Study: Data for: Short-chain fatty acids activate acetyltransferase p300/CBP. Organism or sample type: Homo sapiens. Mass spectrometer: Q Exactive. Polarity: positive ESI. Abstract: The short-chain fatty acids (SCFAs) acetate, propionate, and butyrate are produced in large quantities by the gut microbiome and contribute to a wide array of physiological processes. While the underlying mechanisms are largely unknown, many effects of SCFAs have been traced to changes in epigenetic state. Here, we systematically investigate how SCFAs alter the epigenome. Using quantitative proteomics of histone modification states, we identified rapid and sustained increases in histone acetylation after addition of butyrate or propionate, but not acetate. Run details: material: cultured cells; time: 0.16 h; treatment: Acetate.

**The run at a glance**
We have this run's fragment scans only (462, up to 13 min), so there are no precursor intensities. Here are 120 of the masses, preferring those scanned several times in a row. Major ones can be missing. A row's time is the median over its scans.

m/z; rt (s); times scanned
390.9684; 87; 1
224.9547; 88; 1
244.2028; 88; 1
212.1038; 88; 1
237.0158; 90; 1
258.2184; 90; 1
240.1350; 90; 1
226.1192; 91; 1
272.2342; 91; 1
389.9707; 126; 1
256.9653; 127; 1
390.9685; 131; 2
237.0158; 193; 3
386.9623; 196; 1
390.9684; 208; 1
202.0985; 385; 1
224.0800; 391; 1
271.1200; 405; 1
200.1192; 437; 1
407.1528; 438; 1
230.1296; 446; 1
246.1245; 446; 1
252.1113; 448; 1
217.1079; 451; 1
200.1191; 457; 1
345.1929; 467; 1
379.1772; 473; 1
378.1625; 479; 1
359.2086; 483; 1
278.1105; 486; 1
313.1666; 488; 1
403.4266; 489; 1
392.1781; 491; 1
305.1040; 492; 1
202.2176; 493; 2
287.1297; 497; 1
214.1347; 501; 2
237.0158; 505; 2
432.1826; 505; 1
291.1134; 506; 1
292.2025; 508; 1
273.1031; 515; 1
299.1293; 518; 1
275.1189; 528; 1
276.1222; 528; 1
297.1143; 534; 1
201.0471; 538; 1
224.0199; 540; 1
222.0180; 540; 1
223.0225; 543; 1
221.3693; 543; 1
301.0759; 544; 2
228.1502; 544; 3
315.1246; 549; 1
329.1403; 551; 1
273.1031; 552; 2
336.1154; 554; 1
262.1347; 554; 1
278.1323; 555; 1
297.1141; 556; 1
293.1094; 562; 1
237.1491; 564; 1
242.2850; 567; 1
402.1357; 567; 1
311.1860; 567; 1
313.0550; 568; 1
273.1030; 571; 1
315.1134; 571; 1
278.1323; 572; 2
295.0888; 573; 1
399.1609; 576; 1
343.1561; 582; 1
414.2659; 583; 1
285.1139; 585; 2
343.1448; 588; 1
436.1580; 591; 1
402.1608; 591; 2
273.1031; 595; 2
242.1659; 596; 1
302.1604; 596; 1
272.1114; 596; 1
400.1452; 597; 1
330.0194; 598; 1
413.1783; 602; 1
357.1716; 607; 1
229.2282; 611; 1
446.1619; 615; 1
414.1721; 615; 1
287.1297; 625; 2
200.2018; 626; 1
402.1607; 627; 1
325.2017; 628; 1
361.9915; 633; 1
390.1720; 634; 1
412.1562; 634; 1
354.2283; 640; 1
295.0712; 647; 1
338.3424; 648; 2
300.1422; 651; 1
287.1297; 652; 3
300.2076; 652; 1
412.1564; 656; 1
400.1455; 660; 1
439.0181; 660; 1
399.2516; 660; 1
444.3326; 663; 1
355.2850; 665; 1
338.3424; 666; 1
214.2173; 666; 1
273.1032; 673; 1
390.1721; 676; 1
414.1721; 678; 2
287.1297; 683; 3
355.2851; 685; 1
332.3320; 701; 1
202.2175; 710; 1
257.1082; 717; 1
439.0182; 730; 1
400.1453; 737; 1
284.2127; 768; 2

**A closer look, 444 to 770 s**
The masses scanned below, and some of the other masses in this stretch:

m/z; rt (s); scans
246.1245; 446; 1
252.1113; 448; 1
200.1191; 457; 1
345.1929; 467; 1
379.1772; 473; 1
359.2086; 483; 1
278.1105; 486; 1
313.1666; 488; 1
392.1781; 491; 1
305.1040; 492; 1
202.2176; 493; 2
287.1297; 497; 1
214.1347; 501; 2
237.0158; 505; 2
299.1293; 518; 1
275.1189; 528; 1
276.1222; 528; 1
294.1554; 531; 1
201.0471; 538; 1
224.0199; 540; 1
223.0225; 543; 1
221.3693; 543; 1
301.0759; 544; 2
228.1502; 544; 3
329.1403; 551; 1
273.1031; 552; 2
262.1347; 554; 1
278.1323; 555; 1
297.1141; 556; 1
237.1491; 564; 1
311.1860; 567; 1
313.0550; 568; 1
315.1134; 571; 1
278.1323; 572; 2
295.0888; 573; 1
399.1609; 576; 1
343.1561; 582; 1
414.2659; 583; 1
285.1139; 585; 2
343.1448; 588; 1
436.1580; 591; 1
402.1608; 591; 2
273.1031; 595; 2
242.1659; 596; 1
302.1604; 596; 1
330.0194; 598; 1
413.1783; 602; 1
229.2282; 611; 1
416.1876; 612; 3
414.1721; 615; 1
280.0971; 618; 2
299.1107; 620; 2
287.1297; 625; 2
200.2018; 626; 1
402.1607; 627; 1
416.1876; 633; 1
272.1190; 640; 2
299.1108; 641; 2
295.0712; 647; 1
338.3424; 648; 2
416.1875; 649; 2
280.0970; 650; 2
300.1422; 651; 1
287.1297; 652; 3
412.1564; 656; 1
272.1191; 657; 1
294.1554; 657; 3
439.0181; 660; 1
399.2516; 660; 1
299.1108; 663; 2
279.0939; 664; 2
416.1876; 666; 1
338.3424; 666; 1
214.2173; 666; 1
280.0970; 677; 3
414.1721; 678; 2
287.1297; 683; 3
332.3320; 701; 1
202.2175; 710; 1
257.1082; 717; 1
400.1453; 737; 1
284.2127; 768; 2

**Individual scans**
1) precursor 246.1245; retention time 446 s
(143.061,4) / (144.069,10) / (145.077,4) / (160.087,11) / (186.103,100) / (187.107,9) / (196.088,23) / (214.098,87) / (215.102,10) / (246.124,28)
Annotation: Ion C13H16N3O2+, likely [M+H]+ of C13H15N3O2; structure open.
Chance of each structure for C13H15N3O2 [M+H]+:
  8% COC(C)C(=O)NNc1ccc2ccccc2n1 (in silico)
  4% COC(C)C(=O)NNC=C1C=Nc2ccccc21 (in silico)
  88% something else

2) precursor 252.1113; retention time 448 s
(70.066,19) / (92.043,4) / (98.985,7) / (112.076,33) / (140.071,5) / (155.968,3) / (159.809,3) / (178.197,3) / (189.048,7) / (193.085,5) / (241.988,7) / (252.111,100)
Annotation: Ion C13H15N3NaO+, likely [M+Na]+ of C13H15N3O; structure open. Another ion of the same compound would help confirm this.

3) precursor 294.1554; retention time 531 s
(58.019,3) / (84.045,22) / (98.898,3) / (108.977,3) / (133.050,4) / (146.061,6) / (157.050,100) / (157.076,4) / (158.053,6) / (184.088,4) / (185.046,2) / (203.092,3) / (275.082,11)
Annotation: Ion formula C12H24NO7+; adduct and structure open.

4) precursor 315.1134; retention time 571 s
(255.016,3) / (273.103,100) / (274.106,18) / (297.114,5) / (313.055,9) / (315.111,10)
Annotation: Ranked ion formulas (unconfirmed): C20H15N2O2+ 0.21. Precursor loses C2H2O to 273.103.

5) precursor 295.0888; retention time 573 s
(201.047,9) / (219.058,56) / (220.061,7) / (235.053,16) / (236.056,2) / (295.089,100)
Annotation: [M+H]+ of C18H15O2P, probably O=P(Oc1ccccc1)(c1ccccc1)c1ccccc1. Class: Benzene and substituted derivatives.
Chance of each structure for C18H15O2P [M+H]+:
  74% O=P(Oc1ccccc1)(c1ccccc1)c1ccccc1
  26% something else

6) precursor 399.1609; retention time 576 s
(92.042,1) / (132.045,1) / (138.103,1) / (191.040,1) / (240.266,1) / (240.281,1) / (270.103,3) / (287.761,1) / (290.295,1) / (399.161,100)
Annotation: Ranked ion formulas (unconfirmed): C19H23N6O2S+ 0.13. Fragments with one fitting formula: 138.103 C7H12N3+.

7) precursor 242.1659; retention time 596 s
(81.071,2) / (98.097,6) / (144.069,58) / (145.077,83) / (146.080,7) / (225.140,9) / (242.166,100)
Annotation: Ion C15H20N3+, likely [M+H]+ of C15H19N3; structure open.

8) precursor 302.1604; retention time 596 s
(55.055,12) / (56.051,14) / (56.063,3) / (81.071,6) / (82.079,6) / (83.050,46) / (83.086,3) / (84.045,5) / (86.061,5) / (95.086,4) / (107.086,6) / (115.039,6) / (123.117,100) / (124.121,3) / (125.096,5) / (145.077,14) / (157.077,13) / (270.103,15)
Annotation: Ion formula C14H24NO6+; adduct and structure open.

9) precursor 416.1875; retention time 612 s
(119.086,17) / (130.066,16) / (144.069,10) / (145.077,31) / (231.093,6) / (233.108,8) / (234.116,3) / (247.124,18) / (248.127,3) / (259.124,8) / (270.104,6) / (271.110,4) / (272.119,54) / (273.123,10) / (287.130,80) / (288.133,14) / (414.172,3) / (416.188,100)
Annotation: Fragments with one fitting formula: 145.077 C9H9N2+, 130.066 C9H8N+, 119.086 C9H11+. Possible markers: 130.066 (indole methylene).

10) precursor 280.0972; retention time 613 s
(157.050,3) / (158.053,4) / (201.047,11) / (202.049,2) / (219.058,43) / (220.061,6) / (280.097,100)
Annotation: Tentative composition C18H16OP+. The selected precursor is its M+1 isotope peak.

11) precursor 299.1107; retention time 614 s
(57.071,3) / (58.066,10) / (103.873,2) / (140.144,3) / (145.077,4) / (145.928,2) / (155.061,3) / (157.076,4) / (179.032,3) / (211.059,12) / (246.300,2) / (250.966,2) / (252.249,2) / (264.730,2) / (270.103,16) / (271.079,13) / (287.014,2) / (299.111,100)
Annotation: Ion formula C12H20NaO7+; adduct and structure open. This scan alone may not settle the call.

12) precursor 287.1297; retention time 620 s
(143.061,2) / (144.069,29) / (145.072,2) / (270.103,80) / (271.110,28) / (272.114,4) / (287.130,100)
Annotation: Tentative composition C18H15N4+.
Chance of each structure for C18H14N4 [M+H]+:
  11% Nc1ccc(-c2ccc(N)c3cccnc23)c2ncccc12 (in silico)
  89% something else

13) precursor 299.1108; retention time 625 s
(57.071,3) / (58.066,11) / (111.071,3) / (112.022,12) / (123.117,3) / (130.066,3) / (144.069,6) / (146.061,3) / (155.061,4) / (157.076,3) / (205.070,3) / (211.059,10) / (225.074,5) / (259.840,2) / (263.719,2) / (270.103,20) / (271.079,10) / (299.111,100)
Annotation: Tentative composition C12H20NaO7+. This scan alone may not settle the call.

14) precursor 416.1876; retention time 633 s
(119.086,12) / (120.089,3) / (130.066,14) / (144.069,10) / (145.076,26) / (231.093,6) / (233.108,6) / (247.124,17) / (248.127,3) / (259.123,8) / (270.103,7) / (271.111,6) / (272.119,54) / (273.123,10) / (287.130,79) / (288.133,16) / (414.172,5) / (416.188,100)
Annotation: Fragments with one fitting formula: 145.076 C9H9N2+, 130.066 C9H8N+, 119.086 C9H11+. Possible markers: 130.066 (indole methylene).

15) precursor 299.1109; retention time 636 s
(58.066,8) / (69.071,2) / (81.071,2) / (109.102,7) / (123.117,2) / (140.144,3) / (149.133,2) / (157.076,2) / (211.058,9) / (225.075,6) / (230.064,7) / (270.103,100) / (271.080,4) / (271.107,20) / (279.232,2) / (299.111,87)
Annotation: Ion formula C12H20NaO7+; adduct and structure open.

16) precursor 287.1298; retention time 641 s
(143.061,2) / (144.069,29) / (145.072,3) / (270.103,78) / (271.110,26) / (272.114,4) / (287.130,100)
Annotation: Tentative composition C18H15N4+.
Chance of each structure for C18H14N4 [M+H]+:
  11% Nc1ccc(-c2ccc(N)c3cccnc23)c2ncccc12 (in silico)
  89% something else

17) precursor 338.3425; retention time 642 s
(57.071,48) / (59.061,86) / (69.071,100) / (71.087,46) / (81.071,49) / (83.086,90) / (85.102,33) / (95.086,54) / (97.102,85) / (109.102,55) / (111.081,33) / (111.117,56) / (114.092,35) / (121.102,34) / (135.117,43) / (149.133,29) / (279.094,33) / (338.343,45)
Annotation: Ion C22H44NO+, likely [M+H]+ of C22H43NO; structure open.

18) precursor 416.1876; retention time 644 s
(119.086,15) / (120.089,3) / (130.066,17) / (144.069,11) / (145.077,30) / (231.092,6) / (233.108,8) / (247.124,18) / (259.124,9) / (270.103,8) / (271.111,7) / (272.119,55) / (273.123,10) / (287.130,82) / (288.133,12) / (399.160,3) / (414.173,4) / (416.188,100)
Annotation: Fragments with one fitting formula: 145.077 C9H9N2+, 130.066 C9H8N+, 119.086 C9H11+. Possible markers: 130.066 (indole methylene).

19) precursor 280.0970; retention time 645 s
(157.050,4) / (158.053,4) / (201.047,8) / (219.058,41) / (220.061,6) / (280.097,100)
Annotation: Tentative composition C18H16OP+. The selected precursor is its M+1 isotope peak.

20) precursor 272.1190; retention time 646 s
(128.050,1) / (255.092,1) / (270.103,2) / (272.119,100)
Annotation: Ion formula C18H14N3+; adduct and structure open.

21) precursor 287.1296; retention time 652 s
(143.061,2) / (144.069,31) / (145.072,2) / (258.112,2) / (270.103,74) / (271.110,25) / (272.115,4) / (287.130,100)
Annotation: Tentative composition C18H15N4+.
Chance of each structure for C18H14N4 [M+H]+:
  11% Nc1ccc(-c2ccc(N)c3cccnc23)c2ncccc12 (in silico)
  89% something else

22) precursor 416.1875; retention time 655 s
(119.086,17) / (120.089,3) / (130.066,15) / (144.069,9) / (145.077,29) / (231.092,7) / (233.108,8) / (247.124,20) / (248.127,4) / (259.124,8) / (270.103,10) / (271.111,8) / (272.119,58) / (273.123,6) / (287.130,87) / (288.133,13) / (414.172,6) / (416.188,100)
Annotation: Fragments with one fitting formula: 145.077 C9H9N2+, 130.066 C9H8N+, 119.086 C9H11+. Possible markers: 130.066 (indole methylene).

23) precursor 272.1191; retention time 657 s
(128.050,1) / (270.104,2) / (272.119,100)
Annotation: Ion C18H14N3+, likely [M+H]+ of C18H13N3; structure open.

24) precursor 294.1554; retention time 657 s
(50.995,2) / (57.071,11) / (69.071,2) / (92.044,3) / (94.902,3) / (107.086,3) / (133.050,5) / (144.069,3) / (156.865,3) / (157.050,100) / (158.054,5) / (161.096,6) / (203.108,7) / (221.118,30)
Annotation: [M+NH4]+ of C12H20O7, probably Triethyl citrate, CCOC(=O)CC(O)(CC(=O)OCC)C(=O)OCC. Class: Carboxylic acids and derivatives.
Chance of each structure for C12H20O7 [M+NH4]+:
  88% Triethyl citrate, CCOC(=O)CC(O)(CC(=O)OCC)C(=O)OCC
  12% something else

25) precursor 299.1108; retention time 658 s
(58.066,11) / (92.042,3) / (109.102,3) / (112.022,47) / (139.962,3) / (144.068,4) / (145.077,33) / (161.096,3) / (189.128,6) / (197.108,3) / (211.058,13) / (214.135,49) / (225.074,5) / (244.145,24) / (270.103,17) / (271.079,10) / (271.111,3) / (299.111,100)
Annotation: Ion formula C12H20NaO7+; adduct and structure open. Much of the strong signal is not assigned to this ion.

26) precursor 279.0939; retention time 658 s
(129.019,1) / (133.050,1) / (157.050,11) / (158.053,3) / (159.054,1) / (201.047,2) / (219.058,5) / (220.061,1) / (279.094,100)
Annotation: Tentative composition C18H16OP+.

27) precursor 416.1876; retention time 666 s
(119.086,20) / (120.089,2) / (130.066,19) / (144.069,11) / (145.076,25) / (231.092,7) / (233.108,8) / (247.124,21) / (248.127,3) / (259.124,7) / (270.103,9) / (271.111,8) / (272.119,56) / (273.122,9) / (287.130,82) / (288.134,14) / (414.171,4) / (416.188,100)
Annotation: Fragments with one fitting formula: 145.076 C9H9N2+, 130.066 C9H8N+, 119.086 C9H11+. Possible markers: 130.066 (indole methylene).

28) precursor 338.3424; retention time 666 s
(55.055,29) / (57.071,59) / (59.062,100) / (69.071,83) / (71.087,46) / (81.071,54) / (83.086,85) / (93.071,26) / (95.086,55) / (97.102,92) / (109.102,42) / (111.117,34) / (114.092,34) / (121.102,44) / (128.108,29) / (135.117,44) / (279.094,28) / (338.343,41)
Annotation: Ion C22H44NO+, likely [M+H]+ of C22H43NO; structure open.

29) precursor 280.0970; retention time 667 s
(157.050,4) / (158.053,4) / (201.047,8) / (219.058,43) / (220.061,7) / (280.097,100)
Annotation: Tentative composition C18H16OP+. The selected precursor is its M+1 isotope peak.

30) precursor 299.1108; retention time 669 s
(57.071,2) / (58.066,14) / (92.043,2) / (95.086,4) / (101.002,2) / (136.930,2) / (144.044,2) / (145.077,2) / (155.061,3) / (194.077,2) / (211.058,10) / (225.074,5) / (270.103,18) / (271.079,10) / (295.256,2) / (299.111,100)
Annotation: Ion formula C12H20NaO7+; adduct and structure open. This scan alone may not settle the call.

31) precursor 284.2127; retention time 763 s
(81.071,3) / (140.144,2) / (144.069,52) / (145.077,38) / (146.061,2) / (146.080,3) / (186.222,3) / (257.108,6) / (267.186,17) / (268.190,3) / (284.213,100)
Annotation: Formula only (level 4): C18H25N3, [M+H]+.

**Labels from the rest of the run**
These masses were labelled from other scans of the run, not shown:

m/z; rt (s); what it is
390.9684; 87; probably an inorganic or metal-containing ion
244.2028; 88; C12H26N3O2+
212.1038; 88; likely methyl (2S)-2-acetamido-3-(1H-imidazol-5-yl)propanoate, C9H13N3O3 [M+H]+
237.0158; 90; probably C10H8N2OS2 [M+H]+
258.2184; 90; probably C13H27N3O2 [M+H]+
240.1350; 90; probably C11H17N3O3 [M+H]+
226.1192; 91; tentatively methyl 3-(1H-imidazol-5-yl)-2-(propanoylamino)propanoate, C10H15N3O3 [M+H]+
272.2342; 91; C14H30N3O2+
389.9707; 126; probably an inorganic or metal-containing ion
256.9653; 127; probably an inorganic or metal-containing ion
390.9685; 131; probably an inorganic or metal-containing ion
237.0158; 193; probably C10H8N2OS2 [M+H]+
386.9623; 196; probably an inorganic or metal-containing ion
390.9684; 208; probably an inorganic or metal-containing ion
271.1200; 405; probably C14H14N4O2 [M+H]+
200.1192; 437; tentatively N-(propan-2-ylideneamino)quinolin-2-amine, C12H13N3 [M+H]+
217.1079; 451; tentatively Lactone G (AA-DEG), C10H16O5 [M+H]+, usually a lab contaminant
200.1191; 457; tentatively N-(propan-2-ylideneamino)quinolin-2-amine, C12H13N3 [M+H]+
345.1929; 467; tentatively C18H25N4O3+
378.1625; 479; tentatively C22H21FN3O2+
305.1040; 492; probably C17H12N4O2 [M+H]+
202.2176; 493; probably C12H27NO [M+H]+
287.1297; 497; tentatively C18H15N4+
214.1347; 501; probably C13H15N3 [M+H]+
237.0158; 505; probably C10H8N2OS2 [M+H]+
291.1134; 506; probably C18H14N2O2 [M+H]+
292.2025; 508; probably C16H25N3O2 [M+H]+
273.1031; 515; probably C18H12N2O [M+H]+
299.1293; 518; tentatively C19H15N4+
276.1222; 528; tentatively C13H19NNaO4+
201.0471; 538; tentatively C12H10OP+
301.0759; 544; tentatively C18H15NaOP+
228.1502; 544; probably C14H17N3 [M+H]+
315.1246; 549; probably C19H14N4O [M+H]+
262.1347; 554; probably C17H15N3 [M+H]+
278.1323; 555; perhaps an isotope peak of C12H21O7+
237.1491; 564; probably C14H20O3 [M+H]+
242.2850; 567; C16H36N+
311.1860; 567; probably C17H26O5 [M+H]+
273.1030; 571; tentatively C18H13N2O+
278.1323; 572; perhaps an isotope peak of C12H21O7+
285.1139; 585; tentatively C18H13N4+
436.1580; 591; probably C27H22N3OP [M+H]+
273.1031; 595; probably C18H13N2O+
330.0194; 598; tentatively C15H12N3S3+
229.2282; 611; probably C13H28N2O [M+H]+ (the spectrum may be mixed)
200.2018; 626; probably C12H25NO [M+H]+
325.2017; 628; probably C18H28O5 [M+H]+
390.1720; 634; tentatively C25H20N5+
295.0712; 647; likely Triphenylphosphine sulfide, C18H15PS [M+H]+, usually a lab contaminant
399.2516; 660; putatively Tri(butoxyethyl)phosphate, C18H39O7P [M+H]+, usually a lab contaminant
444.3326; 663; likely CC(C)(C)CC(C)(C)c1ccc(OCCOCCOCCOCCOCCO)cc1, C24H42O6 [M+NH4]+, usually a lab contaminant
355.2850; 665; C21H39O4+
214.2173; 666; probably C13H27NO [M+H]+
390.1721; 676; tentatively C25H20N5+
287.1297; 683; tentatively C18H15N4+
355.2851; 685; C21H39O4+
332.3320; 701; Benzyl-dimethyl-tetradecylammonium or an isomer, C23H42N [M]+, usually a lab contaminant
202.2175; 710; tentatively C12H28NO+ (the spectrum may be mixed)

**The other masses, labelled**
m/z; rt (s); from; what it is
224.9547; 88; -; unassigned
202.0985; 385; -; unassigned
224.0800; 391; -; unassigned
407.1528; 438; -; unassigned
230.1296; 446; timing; probably [M+H]+ of the molecule that gives 252.1113 (C13H15N3O)
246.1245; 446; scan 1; probably C13H15N3O2 [M+H]+
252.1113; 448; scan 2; probably C13H15N3O [M+Na]+
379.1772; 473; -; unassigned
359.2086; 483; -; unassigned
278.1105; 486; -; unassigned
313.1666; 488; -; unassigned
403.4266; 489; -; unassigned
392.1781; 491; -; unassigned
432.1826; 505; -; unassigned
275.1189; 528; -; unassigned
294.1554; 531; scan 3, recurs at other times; C12H24NO7+ (perhaps background, or a peak's tail)
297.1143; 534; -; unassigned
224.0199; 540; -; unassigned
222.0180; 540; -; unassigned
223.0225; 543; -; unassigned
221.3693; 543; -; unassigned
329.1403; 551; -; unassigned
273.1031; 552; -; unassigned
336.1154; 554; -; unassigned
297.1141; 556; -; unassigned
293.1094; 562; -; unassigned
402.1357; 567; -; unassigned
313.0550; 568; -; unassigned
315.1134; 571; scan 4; unassigned
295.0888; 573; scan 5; likely O=P(Oc1ccccc1)(c1ccccc1)c1ccccc1, C18H15O2P [M+H]+, usually a lab contaminant
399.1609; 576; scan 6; unassigned
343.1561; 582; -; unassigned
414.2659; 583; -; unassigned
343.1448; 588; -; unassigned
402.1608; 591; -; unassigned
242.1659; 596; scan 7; probably C15H19N3 [M+H]+
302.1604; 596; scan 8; C14H24NO6+
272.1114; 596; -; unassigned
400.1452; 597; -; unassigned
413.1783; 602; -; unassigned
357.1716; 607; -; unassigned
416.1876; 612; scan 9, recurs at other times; unassigned (perhaps background, or a peak's tail)
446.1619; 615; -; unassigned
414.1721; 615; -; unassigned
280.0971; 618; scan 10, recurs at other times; perhaps an isotope peak of C18H16OP+ (perhaps background, or a peak's tail)
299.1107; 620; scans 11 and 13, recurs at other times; probably C12H20NaO7+ (perhaps background, or a peak's tail)
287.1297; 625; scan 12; tentatively C18H15N4+
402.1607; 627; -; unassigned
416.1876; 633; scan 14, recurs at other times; unassigned (perhaps background, or a peak's tail)
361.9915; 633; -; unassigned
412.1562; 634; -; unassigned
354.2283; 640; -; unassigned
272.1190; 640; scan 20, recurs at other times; probably C18H14N3+ (perhaps background, or a peak's tail)
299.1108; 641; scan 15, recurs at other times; probably C12H20NaO7+ (perhaps background, or a peak's tail)
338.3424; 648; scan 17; probably C22H43NO [M+H]+
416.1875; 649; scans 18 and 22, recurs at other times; unassigned (perhaps background, or a peak's tail)
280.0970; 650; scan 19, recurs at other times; perhaps an isotope peak of C18H16OP+ (perhaps background, or a peak's tail)
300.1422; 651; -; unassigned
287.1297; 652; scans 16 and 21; tentatively C18H15N4+
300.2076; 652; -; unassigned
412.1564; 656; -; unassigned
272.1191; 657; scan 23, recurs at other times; probably C18H13N3 [M+H]+ (perhaps background, or a peak's tail)
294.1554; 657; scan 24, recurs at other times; likely Triethyl citrate, C12H20O7 [M+NH4]+, usually a lab contaminant (perhaps background, or a peak's tail)
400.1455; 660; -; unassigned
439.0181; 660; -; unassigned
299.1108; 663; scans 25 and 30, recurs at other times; probably C12H20NaO7+ (the spectrum may be mixed) (perhaps background, or a peak's tail)
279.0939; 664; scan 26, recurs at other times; tentatively C18H16OP+ (perhaps background, or a peak's tail)
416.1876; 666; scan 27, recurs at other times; unassigned (perhaps background, or a peak's tail)
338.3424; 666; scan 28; probably C22H43NO [M+H]+
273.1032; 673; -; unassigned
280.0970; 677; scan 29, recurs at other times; perhaps an isotope peak of C18H16OP+ (perhaps background, or a peak's tail)
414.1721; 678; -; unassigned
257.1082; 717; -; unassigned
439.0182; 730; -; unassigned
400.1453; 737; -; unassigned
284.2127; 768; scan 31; probably C18H25N3 [M+H]+

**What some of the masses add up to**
- At 448 s, 2 masses probably come from one molecule, C13H15N3O: 252.1113 [M+Na]+ and 230.1296 [M+H]+.